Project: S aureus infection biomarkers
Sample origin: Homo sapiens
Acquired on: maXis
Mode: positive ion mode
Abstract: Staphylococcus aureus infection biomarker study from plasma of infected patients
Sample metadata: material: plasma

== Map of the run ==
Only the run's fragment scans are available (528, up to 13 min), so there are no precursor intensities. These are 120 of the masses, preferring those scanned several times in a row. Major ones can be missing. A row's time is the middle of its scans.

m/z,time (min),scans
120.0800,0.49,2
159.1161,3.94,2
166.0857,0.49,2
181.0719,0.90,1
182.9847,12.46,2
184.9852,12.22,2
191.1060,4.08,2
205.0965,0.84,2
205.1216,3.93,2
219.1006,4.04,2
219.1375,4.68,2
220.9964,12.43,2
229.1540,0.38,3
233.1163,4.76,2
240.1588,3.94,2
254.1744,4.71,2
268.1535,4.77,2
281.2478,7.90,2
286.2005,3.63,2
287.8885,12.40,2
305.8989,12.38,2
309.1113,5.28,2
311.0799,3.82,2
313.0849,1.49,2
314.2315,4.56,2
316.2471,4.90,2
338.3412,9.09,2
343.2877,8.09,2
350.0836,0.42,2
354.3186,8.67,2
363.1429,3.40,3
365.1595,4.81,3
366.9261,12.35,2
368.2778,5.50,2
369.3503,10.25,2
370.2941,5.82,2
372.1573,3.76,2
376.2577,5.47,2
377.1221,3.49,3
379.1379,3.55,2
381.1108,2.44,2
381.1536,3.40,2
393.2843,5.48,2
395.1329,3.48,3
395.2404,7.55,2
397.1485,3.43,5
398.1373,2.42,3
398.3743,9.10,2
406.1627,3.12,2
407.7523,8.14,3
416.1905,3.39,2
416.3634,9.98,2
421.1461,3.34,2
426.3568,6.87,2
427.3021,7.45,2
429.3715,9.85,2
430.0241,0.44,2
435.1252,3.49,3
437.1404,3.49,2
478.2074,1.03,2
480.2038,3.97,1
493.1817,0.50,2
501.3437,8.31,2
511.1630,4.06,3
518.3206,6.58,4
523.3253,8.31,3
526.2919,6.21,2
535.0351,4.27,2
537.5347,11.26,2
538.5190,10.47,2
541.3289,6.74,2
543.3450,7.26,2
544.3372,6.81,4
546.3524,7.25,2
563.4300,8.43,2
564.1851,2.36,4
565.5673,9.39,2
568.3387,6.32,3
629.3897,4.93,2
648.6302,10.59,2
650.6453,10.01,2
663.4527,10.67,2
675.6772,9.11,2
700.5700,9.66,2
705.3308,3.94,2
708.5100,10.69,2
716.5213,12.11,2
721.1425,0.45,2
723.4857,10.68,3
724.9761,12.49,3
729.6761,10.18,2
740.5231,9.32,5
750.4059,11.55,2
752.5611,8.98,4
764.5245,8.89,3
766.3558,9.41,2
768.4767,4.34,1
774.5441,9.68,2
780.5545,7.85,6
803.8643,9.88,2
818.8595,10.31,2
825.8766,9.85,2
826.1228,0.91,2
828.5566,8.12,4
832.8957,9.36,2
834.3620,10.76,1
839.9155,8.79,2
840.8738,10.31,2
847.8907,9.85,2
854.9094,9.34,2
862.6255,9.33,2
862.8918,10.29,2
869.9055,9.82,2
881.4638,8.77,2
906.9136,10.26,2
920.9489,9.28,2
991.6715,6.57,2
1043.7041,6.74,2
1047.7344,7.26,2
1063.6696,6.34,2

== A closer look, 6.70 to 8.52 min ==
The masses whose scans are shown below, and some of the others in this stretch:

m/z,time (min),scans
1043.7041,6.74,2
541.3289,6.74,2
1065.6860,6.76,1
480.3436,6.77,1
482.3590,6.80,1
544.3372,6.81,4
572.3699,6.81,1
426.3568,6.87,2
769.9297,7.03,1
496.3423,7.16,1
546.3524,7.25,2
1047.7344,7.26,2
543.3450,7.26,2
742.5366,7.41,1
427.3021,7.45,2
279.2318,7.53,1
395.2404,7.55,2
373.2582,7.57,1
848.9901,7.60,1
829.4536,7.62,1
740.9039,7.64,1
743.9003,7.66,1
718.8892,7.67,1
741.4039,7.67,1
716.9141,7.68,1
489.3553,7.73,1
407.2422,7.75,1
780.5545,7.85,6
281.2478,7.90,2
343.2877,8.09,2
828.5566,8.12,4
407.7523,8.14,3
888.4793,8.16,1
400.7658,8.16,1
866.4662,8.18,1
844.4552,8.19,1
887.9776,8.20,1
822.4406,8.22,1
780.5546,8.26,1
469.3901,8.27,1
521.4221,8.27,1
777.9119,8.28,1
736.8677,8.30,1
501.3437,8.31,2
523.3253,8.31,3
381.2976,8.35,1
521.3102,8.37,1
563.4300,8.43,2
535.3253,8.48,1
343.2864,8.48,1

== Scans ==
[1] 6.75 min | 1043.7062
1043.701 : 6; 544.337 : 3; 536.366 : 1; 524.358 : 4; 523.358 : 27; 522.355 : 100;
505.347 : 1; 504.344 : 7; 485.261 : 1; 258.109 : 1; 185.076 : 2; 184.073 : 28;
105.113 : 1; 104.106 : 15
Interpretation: Ion formula C52H105N2O14P2+; adduct and structure open. Some main peaks are unassigned, so the spectrum may be mixed.

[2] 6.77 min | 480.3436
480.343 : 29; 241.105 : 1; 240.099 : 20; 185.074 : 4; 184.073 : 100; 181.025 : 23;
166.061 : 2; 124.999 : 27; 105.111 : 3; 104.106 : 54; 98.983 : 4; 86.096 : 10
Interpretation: Ion formula C24H51NO6P+; adduct and structure open. Confidence 1.00. Class: Glycerophospholipids.
Peak assignments:
480.343 C24H51NO6P+ (precursor)
240.099 C8H19NO5P+
184.073 C5H15NO4P+
181.025 C5H10O5P+
124.999 C2H6O4P+
104.106 C5H14NO+
86.096 C5H12N+

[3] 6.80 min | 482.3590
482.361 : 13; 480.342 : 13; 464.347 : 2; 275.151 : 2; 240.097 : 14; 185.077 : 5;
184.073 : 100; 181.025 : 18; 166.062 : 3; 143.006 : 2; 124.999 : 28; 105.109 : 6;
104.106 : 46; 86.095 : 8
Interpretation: [M+H]+ of C24H52NO6P. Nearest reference: LPC O-16:0; the fit is partial. Branching and the place of the chain on the backbone are not determined.
Peak assignments:
482.361 C24H53NO6P+ (precursor)
184.073 C5H15NO4P+
166.062 C5H13NO3P+
124.999 C2H6O4P+
104.106 C5H14NO+
86.095 C5H12N+

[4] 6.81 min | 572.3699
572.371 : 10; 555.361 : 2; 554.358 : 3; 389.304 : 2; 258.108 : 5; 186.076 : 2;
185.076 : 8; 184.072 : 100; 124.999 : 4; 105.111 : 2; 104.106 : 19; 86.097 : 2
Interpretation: Fragments are those of a lysophosphatidylcholine. Mass fits LPC 22:4, C30H54NO7P, as [M+H]+. Double-bond position and branching are not determined.
Peak assignments:
572.371 C30H55NO7P+ (precursor)
258.108 C8H21NO6P+
184.072 C5H15NO4P+
124.999 C2H6O4P+
104.106 C5H14NO+

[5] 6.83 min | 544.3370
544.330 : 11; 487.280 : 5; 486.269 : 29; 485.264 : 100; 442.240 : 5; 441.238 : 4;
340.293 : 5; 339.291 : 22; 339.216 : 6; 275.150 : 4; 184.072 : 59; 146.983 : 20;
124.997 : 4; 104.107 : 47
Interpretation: Likely formula C26H52NO7P ([M+Na]+, ion C26H52NNaO7P+). Confidence 0.98. Class: Glycerophospholipids.
Peak assignments:
544.330 C26H52NNaO7P+ (precursor)
485.264 C23H43NaO7P+
441.238 C21H39NaO6P+
339.291 C24H37N+•
146.983 C4H4O4P+
104.107 C5H14NO+

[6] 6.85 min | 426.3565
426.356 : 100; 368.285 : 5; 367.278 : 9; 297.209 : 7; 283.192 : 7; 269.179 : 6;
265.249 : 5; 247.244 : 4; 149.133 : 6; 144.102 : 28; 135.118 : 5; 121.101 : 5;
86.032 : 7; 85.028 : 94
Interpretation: Ion formula C25H48NO4+; adduct and structure open. This scan alone may not settle the call. Confidence 0.98.
Peak assignments:
426.356 C25H48NO4+ (precursor)
149.133 C11H17+
144.102 C7H14NO2+
121.101 C9H13+
85.028 C4H5O2+

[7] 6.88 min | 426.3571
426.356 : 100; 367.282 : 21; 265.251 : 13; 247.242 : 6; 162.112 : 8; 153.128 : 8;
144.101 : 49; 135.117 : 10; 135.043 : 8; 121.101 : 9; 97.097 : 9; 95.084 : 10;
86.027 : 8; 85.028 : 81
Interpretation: Fragments are those of a acylcarnitine. Mass fits CAR 18:1, C25H47NO4, as [M+H]+.
Peak assignments:
426.356 C25H48NO4+ (precursor)
367.282 C22H39O4+
265.251 C18H33O+
247.242 C18H31+
162.112 C7H16NO3+
153.128 C10H17O+
144.101 C7H14NO2+
135.117 C10H15+
135.043 C8H7O2+
121.101 C9H13+
85.028 C4H5O2+

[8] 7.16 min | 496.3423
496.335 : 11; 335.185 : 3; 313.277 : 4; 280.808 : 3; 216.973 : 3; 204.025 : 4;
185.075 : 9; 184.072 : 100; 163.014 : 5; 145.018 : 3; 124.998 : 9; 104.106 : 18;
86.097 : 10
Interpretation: Ion formula C24H51NO7P+; adduct and structure open. Confidence 0.99. Class: Glycerophospholipids.
Peak assignments:
496.335 C24H51NO7P+ (precursor)
184.072 C5H15NO4P+
163.014 C5H8O4P+
104.106 C5H14NO+

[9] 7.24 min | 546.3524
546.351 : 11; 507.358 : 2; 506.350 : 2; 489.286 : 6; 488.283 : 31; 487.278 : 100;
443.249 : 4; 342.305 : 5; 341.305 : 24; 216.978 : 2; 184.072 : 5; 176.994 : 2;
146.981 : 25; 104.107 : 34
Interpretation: Lipid LPC 18:0 (C26H54NO7P, [M+Na]+), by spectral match. Compound class: lysophosphatidylcholine.
Peak assignments:
546.351 C26H54NNaO7P+ (precursor)
487.278 C23H45NaO7P+
443.249 C21H41NaO6P+
341.305 C21H41O3+
146.981 C2H5NaO4P+
104.107 C5H14NO+

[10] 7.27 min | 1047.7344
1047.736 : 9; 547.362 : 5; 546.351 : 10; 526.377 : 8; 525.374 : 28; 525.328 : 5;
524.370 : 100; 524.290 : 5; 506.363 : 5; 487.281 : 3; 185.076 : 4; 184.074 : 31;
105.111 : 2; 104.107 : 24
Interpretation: Elutes with scan 9, and together they fit one molecule, C26H54NO7P, as [M+Na]+ there and [2M+H]+ here. That would make the ion C52H109N2O14P2+.

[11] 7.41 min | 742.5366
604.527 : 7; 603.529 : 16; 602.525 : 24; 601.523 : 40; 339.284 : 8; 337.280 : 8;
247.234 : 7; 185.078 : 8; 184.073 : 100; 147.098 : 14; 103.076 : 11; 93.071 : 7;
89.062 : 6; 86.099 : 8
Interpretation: Ion formula C41H77NO8P+; adduct and structure open. Confidence 0.97. Class: Glycerophospholipids. This scan alone may not settle the call.
Peak assignments:
603.529 C39H71O4+
602.525 C35H73NO4P+
184.073 C5H15NO4P+
103.076 C5H11O2+

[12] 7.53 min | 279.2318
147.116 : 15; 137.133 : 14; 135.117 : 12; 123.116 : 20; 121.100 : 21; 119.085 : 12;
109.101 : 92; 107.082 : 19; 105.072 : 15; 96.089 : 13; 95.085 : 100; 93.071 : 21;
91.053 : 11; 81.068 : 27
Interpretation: Ion formula C18H31O2+; adduct and structure open. Confidence 1.00. Class: Fatty Acyls.
Peak assignments:
147.116 C11H15+
137.133 C10H17+
135.117 C10H15+
123.116 C9H15+
121.100 C9H13+
119.085 C9H11+
109.101 C8H13+
95.085 C7H11+
91.053 C7H7+

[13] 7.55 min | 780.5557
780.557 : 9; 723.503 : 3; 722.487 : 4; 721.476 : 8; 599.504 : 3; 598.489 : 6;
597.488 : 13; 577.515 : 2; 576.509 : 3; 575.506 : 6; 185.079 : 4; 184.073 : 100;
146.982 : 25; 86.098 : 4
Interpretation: Ion formula probably C42H80NNaO8P+. Confidence 0.62. Class: Glycerophospholipids.
Peak assignments:
780.557 C42H80NNaO8P+ (precursor)
721.476 C39H71NaO8P+
597.488 C39H65O4+
146.982 C2H5NaO4P+

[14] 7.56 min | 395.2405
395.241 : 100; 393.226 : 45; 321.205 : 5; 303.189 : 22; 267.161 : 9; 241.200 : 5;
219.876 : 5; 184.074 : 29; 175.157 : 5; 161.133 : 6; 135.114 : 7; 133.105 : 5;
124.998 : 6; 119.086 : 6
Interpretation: By mass alone: 161.133 C12H17+, 119.086 C9H11+.

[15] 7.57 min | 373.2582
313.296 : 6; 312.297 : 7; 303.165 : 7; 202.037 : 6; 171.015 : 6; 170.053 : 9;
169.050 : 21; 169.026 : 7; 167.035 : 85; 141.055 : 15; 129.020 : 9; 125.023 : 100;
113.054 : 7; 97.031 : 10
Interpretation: Likely formula C20H36O6 ([M+H]+, ion C20H37O6+). This scan alone may not settle the call. Confidence 0.89.
Peak assignments:
141.055 C7H9O3+
125.023 C6H5O3+

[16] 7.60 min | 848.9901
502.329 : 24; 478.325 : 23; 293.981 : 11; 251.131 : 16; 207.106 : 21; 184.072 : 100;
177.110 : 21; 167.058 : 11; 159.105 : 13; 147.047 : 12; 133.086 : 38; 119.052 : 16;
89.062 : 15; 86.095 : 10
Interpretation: By mass alone: 133.086 C6H13O3+, 86.095 C5H12N+.

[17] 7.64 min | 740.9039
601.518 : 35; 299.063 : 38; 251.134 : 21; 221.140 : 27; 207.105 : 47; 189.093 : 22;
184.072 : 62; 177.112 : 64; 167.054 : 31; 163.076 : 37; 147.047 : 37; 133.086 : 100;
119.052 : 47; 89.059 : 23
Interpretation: By mass alone: 133.086 C6H13O3+, 89.059 C4H9O2+.

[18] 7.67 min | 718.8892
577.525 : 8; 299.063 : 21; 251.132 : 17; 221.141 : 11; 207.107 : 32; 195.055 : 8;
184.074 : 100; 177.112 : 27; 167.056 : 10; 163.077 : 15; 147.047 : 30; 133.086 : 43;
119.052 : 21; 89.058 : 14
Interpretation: By mass alone: 133.086 C6H13O3+.

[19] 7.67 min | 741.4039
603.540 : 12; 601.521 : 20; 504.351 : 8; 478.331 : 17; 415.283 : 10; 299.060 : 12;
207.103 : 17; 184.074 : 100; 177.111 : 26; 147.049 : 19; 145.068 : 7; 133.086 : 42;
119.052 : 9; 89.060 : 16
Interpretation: By mass alone: 133.086 C6H13O3+, 89.060 C4H9O2+.

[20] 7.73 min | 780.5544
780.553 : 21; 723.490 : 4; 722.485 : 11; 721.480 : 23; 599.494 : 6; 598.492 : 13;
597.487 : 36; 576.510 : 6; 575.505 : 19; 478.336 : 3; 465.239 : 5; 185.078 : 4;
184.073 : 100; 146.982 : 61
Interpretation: Ion formula probably C42H80NNaO8P+. Confidence 0.62. Class: Glycerophospholipids.
Peak assignments:
780.553 C42H80NNaO8P+ (precursor)
575.505 C40H65NO+•
146.982 C2H5NaO4P+

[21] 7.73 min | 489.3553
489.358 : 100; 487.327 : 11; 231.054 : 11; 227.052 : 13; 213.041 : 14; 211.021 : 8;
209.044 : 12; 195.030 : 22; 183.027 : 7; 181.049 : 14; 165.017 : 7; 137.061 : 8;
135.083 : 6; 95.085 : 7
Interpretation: Ion formula probably C30H49O5+. This scan alone may not settle the call.

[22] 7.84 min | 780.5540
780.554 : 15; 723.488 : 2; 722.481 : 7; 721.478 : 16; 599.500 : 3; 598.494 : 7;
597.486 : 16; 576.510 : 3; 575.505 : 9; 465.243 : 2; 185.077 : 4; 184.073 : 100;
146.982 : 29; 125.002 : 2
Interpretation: Ion formula probably C42H80NNaO8P+. Confidence 0.62.
Peak assignments:
780.554 C42H80NNaO8P+ (precursor)
721.478 C39H71NaO8P+
146.982 C2H5NaO4P+

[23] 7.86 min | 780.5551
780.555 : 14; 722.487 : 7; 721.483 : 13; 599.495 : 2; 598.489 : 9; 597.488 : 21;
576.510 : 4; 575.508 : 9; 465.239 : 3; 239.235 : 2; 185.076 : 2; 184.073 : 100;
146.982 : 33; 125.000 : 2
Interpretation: Ion formula probably C42H80NNaO8P+. Confidence 0.62. Class: Glycerophospholipids.
Peak assignments:
780.555 C42H80NNaO8P+ (precursor)
597.488 C39H65O4+
146.982 C2H5NaO4P+

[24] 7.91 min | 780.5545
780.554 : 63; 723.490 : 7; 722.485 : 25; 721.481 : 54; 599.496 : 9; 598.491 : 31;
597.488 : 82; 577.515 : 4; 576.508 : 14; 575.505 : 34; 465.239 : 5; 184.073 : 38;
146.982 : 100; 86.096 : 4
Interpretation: Likely formula C42H80NO8P ([M+Na]+, ion C42H80NNaO8P+). Confidence 0.74. Class: Glycerophospholipids.
Peak assignments:
780.554 C42H80NNaO8P+ (precursor)
597.488 C39H65O4+
146.982 C2H5NaO4P+
86.096 C5H12N+

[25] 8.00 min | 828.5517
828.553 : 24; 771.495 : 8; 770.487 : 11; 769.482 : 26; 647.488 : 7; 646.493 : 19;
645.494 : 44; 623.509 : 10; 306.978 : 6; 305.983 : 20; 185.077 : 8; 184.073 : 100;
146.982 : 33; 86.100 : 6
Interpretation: Ion formula probably C46H80NNaO8P+. Confidence 0.89.
Peak assignments:
828.553 C46H80NNaO8P+ (precursor)
645.494 C38H71NaO4P+
146.982 C2H5NaO4P+

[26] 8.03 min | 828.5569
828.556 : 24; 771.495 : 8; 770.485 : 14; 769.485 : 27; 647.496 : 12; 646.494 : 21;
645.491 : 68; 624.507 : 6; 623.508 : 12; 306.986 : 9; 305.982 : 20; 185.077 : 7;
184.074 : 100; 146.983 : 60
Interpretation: Probably PC 40:9, C48H78NO8P, as [M+H]+. This scan alone may not settle the call. Confidence 0.74.
Peak assignments:
828.556 C48H79NO8P+ (precursor)
771.495 C45H72O8P+
770.485 C45H71O8P+•
624.507 C37H71NO4P+
184.074 C5H15NO4P+
146.983 C4H4O4P+

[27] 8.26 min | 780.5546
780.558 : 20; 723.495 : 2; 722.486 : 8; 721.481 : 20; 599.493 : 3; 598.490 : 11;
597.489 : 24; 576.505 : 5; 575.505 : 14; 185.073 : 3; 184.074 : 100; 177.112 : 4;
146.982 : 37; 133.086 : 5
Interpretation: Ion formula probably C42H80NNaO8P+. Confidence 0.62. Class: Glycerophospholipids.
Peak assignments:
780.558 C42H80NNaO8P+ (precursor)
597.489 C39H65O4+
575.505 C40H65NO+•

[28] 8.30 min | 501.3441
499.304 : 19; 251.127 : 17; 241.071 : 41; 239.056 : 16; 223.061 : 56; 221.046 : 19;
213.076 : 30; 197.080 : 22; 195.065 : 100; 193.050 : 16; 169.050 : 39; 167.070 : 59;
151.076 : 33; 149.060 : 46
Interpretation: By mass alone: 167.070 C9H11O3+.

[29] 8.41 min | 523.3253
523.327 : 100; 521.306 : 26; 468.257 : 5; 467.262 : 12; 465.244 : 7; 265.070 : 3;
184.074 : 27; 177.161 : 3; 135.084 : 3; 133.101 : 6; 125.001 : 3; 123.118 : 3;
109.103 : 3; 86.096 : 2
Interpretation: Mass differences fit C4H8 to 467.262. By mass alone: 133.101 C10H13+, 86.096 C5H12N+.

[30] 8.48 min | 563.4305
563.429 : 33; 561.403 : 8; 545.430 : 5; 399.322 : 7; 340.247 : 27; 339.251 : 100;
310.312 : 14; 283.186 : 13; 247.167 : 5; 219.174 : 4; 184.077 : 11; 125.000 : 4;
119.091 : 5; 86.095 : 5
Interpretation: Ion formula probably C32H60NaO6+. This scan alone may not settle the call. Confidence 0.59.
Peak assignments:
563.429 C32H60NaO6+ (precursor)
399.322 C25H44NaO2+
283.186 C14H28NaO4+
219.174 C15H23O+

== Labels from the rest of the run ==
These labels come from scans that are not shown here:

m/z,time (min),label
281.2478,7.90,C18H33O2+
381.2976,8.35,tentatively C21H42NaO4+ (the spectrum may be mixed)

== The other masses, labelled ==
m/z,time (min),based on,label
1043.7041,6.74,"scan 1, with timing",probably [2M+H]+ of the molecule that gives 544.3372 (C26H52NO7P)
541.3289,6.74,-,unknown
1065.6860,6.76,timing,probably [2M+Na]+ of the molecule that gives 544.3372 (C26H52NO7P)
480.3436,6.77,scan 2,C24H51NO6P+
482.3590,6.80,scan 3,"tentatively LPC O-16:0 or an isomer, C24H52NO6P [M+H]+"
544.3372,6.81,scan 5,probably C26H52NO7P [M+Na]+
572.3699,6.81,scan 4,"LPC 22:4, C30H54NO7P [M+H]+"
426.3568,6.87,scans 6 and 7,"CAR 18:1, C25H47NO4 [M+H]+"
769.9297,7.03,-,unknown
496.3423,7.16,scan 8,C24H51NO7P+
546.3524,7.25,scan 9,"putatively LPC 18:0, C26H54NO7P [M+Na]+"
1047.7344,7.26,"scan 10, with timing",probably [2M+H]+ of the molecule that gives 546.3524 (putatively LPC 18:0)
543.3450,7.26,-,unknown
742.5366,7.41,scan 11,probably C41H77NO8P+
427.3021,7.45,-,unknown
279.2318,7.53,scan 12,C18H31O2+
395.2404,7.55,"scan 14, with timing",probably [M+Na]+ of the molecule that gives 373.2582 (C20H36O6)
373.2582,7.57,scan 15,probably C20H36O6 [M+H]+
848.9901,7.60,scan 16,unknown
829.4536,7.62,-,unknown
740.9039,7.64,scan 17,unknown
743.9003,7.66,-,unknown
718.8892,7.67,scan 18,unknown
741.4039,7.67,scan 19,unknown
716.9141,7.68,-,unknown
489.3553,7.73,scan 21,tentatively C30H49O5+
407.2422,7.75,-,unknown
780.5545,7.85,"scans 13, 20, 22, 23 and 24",probably C42H80NO8P [M+Na]+
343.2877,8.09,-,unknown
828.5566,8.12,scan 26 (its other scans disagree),"likely PC 40:9, C48H78NO8P [M+H]+"
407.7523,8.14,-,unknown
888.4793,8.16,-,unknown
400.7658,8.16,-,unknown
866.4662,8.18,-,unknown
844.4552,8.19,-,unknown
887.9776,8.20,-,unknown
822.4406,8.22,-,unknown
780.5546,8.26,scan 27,tentatively C42H80NNaO8P+
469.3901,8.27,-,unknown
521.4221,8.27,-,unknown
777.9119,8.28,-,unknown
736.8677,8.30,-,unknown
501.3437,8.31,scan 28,unknown
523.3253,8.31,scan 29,unknown
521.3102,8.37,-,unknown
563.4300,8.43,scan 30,tentatively C32H60NaO6+
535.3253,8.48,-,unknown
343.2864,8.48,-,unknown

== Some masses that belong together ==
- At 6.81 min, 3 masses probably come from one molecule, C26H52NO7P: 544.3372 [M+Na]+, 1043.7041 [2M+H]+ and 1065.6860 [2M+Na]+.
- At 7.25 min, 2 masses probably come from one molecule, putatively LPC 18:0 (C26H54NO7P): 546.3524 [M+Na]+ and 1047.7344 [2M+H]+.
- At 7.57 min, 2 masses probably come from one molecule, C20H36O6: 373.2582 [M+H]+ and 395.2404 [M+Na]+.